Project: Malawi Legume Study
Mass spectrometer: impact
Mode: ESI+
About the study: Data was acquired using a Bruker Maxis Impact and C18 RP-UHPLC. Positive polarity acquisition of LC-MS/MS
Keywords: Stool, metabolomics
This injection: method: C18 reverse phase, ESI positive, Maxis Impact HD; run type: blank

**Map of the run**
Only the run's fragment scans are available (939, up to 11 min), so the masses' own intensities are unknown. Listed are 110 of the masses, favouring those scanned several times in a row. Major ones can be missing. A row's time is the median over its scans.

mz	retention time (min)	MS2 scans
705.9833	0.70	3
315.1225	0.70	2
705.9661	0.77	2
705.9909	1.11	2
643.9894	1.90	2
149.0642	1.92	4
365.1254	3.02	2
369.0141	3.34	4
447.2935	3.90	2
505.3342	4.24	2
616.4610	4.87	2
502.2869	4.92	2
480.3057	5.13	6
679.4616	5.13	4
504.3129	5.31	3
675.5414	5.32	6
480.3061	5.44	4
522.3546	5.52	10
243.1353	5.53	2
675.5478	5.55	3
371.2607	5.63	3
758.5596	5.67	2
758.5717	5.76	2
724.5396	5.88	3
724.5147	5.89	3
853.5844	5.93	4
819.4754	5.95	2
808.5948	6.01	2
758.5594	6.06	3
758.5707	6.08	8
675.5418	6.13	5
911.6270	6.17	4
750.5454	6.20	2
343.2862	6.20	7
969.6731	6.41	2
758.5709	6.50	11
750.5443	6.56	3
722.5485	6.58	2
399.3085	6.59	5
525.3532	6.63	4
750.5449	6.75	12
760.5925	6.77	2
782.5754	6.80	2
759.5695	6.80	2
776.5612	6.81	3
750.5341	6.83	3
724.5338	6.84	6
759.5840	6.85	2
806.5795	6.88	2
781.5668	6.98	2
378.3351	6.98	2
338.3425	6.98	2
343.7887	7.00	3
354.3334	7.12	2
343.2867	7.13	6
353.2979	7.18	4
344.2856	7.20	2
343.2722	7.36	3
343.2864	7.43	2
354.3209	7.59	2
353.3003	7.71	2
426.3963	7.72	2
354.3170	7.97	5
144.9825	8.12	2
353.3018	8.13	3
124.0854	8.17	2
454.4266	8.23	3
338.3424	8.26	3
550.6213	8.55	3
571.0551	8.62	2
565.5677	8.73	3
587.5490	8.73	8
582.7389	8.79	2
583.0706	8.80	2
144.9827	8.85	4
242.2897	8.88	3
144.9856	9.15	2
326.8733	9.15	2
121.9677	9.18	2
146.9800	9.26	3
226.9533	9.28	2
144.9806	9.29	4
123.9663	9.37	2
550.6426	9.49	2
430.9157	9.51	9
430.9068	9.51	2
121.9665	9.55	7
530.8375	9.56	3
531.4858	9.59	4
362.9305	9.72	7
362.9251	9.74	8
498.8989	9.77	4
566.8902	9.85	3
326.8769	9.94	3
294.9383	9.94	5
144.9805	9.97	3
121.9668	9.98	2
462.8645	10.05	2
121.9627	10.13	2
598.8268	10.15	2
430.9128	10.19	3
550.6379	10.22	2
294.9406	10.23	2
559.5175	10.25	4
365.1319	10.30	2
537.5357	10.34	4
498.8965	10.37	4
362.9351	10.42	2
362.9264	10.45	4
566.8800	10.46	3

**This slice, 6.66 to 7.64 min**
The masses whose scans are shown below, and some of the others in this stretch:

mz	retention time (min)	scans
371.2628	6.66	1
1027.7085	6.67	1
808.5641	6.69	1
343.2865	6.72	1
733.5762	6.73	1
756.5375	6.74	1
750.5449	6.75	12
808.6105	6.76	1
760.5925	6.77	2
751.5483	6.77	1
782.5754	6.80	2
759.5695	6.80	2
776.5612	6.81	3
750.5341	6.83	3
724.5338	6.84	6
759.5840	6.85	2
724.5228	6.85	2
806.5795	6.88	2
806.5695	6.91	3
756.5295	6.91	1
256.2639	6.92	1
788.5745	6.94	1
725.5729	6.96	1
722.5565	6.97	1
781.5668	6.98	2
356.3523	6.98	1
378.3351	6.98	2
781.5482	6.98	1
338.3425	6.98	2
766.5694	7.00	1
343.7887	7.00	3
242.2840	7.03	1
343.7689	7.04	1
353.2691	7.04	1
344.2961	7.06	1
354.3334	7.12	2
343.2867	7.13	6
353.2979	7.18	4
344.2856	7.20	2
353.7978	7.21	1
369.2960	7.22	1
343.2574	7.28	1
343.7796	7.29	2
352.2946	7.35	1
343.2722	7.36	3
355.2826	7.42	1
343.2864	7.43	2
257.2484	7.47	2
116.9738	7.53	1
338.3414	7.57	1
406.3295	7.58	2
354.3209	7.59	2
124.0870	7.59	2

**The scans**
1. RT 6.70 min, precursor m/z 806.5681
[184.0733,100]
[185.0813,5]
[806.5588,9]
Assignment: Lipid: PC 38:6 (C46H80NO8P, [M+H]+).
Fragment ions: 185.0813 C9H13O4+ | 184.0733 C5H15NO4P+

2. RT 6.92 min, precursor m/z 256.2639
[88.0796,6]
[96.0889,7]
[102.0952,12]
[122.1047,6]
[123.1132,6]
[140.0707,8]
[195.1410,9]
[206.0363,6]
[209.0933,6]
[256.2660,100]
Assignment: Ion formula probably C16H34NO+.

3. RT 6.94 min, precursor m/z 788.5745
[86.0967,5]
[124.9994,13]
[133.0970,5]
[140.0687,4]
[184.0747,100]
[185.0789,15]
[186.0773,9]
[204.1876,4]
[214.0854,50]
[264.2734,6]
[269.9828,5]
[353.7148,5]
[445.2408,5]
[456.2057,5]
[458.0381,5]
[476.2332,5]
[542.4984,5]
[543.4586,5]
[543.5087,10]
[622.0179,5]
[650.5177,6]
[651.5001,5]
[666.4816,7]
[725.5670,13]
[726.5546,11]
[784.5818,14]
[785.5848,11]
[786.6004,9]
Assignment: Ion formula probably C43H83NO9P+. This scan alone may not settle the call.
Fragment ions: 543.4586 C32H63O6+ | 124.9994 C2H6O4P+ | 86.0967 C5H12N+

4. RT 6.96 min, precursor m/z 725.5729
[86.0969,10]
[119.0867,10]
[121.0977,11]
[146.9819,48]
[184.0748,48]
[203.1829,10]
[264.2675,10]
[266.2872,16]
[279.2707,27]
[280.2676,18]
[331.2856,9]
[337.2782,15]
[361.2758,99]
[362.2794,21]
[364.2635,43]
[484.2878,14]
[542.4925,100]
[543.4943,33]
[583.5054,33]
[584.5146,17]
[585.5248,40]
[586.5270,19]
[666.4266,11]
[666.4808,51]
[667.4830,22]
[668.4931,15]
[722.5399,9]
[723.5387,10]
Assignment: Fragments with one fitting formula: 119.0867 C9H11+, 86.0969 C5H12N+.

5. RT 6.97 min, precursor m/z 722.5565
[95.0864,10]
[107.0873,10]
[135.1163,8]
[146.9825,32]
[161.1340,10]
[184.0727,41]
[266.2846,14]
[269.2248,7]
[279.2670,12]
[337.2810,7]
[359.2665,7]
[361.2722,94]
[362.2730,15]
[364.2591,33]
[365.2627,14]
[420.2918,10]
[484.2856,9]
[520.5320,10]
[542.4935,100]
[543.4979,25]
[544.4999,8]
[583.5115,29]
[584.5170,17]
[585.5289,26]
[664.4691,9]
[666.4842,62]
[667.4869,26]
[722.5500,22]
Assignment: Mass differences fit C6H12O6 to 542.4935. Fragments with one fitting formula: 95.0864 C7H11+.

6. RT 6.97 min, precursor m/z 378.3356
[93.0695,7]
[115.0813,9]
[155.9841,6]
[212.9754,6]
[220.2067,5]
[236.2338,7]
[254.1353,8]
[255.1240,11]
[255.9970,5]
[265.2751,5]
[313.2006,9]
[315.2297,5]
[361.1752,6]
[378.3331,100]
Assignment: Ion formula C22H45NNaO2+; adduct and structure open. Another ion of the same compound would help confirm this.

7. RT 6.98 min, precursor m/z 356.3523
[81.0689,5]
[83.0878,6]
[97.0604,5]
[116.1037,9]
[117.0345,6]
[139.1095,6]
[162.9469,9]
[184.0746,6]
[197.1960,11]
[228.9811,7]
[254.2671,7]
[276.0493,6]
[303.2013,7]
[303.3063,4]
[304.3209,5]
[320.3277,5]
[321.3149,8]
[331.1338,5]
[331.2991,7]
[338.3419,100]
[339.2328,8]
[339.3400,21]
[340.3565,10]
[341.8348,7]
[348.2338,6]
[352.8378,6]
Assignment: Ion C22H46NO2+, likely [M+H]+ of C22H45NO2; structure open.
Fragment ions: 338.3419 C22H44NO+ (loss of H2O) | 321.3149 C22H41O+ (loss of H2O + NH3) | 303.3063 C22H39+ (loss of 2 H2O + NH3) | 81.0689 C6H9+

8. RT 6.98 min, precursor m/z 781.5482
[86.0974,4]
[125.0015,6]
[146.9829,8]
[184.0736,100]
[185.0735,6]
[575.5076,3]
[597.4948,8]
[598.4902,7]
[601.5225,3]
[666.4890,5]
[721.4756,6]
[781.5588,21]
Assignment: Ion C43H78N2O8P+, likely [M+H]+ of C43H77N2O8P; structure open.
Fragment ions: 781.5588 C43H78N2O8P+ precursor | 721.4756 C41H70O8P+ (loss of C2H8N2) | 184.0736 C5H15NO4P+
Candidates for C43H77N2O8P [M+H]+, with the chance of each: 6% SM(d18:1/PGJ2), CCCCCCCCCCCCCC=CC(O)C(COP(=O)([O-])OCC[N+](C)(C)C)NC(=O)CCCC=CCC1C=CC(=O)C1C=CC(O)CCCCC | 94% not listed

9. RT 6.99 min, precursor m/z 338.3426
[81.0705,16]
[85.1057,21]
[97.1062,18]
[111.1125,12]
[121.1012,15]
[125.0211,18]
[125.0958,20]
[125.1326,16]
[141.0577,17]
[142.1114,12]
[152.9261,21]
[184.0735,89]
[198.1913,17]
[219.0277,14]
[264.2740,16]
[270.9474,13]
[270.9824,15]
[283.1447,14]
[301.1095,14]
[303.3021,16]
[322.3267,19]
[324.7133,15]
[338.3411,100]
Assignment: Fragments with one fitting formula: 125.1326 C9H17+, 121.1012 C9H13+, 81.0705 C6H9+.

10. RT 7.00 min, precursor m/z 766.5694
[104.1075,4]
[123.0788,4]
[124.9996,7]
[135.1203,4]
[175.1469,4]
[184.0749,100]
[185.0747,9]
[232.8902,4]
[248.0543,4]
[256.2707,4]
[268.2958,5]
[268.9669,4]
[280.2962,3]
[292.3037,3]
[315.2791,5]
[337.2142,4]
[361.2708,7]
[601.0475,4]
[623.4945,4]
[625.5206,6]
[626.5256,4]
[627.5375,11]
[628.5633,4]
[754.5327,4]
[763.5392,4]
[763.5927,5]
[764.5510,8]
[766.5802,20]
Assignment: Ion formula probably C44H81NO7P+.
Fragment ions: 766.5802 C44H81NO7P+ precursor | 627.5375 C41H71O4+ (loss of C3H10NO3P) | 175.1469 C13H19+ | 124.9996 C2H6O4P+

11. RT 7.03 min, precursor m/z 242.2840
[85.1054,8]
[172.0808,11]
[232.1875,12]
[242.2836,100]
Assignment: Ion formula probably C16H36N+.

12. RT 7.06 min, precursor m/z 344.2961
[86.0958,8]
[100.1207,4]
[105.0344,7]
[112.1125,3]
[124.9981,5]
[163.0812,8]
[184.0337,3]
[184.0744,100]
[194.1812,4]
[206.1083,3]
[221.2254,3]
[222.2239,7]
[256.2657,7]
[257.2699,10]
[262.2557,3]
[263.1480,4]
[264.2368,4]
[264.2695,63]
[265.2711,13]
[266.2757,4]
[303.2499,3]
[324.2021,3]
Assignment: Candidate ion formulas, none certain: C23H38NO+, score 0.84. Assuming C23H38NO+: peaks explained: 264.2695 C18H34N+, 256.2657 C16H34NO+, 105.0344 C7H5O+, 86.0958 C5H12N+.

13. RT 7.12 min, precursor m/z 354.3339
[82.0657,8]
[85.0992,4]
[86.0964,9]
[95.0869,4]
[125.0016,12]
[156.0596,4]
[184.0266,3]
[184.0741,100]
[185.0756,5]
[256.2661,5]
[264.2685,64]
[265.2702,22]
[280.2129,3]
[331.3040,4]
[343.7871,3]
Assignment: Fragments with one fitting formula: 86.0964 C5H12N+, 82.0657 C5H8N+.

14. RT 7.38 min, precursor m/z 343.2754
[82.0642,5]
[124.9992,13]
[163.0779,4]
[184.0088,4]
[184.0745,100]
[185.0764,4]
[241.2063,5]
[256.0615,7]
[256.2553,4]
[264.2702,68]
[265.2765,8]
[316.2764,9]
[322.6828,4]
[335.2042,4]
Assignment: Candidate ion formulas, none certain: C22H35N2O+, score 0.56. Top candidate: [M+H]+ of C22H34N2O.

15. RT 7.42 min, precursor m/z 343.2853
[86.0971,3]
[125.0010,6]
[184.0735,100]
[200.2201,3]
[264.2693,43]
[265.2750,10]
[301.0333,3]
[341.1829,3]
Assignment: Candidate ion formulas, none certain: C21H35N4+, score 0.13.

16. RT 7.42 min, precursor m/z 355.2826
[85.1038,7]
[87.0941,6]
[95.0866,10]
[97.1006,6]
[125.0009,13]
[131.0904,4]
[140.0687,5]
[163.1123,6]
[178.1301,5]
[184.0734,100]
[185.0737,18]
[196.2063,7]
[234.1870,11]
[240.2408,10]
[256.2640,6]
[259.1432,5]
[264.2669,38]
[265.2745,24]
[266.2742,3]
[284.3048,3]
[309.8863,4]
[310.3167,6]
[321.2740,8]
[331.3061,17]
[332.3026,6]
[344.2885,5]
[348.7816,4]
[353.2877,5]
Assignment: Fragments with one fitting formula: 97.1006 C7H13+, 95.0866 C7H11+.

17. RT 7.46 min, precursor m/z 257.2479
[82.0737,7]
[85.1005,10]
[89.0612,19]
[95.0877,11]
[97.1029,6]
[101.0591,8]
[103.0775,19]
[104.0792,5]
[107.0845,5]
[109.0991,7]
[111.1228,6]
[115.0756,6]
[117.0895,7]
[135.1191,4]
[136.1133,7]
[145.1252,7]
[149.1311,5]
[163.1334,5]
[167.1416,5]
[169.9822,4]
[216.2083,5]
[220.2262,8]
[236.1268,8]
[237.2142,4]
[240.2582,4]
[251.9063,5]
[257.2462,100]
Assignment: Ion C16H33O2+, likely [M+H]+ of C16H32O2; structure open.

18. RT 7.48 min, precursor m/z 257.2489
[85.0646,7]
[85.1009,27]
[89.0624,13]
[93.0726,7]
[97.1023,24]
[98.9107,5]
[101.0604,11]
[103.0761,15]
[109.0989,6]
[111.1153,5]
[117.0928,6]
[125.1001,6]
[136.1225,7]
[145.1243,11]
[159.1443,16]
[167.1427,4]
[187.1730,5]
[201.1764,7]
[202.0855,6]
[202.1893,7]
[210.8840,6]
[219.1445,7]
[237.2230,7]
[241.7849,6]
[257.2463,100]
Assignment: Ion C16H33O2+, likely [M+H]+ of C16H32O2; structure open.

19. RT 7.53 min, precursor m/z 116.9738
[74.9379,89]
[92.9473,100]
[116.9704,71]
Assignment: Reads as inorganic or metal-containing ion.

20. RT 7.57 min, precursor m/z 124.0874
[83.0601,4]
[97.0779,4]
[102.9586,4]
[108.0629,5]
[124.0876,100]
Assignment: Ion formula C6H10N3+; adduct and structure open. This scan alone may not settle the call.

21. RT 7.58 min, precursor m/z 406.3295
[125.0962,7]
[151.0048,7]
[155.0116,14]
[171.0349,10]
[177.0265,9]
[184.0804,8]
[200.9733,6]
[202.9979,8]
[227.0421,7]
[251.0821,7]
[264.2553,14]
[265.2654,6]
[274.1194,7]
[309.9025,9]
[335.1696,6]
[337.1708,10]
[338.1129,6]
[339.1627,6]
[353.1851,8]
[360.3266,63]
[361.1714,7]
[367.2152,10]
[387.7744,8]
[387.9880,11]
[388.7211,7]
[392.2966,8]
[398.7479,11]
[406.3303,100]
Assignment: Ion formula C25H44NO3+; adduct and structure open. This scan alone may not settle the call.

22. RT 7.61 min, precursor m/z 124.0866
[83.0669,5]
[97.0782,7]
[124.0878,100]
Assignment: Ion formula probably C6H10N3+. This scan alone may not settle the call.

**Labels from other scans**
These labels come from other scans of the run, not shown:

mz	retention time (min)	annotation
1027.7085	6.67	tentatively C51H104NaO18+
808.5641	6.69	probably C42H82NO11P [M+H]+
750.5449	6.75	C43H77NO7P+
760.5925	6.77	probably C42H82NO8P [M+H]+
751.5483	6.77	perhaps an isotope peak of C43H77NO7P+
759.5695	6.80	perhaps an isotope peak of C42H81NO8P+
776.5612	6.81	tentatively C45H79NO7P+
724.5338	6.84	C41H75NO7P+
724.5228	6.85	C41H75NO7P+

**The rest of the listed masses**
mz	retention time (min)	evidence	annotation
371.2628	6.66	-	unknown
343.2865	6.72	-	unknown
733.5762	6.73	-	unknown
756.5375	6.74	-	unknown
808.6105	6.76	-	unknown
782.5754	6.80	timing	probably [M+Na]+ of the molecule that gives 760.5925 (C42H82NO8P)
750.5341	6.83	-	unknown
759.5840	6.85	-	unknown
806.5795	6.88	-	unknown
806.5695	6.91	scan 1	PC 38:6, C46H80NO8P [M+H]+
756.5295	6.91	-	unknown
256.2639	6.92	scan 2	tentatively C16H34NO+
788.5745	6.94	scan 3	tentatively C43H83NO9P+
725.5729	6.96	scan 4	unknown
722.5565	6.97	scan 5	unknown
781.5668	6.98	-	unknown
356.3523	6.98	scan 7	probably C22H45NO2 [M+H]+
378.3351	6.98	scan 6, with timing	probably [M+Na]+ of the molecule that gives 356.3523 (C22H45NO2)
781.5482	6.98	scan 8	probably C43H77N2O8P [M+H]+
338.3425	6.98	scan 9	unknown
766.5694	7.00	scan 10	tentatively C44H81NO7P+
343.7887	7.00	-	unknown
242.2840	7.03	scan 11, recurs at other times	tentatively C16H36N+ (perhaps background, or a peak's tail)
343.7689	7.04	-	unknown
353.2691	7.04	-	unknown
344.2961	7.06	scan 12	unknown
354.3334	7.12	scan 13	unknown
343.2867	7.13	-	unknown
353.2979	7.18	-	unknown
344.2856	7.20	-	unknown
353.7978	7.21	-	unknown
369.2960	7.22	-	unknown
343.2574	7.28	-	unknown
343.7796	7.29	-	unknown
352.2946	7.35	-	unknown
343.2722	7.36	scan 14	unknown
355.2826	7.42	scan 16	unknown
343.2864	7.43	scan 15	unknown
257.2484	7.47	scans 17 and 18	probably C16H32O2 [M+H]+
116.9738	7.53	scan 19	probably an inorganic or metal-containing ion
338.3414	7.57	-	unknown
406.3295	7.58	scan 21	probably C25H44NO3+
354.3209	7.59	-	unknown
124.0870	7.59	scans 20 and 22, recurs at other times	probably C6H10N3+ (perhaps background, or a peak's tail)

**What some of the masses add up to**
- At 6.77 min, 2 masses probably come from one molecule, C42H82NO8P: 760.5925 [M+H]+ and 782.5754 [M+Na]+.
- At 6.98 min, 2 masses probably come from one molecule, C22H45NO2: 356.3523 [M+H]+ and 378.3351 [M+Na]+.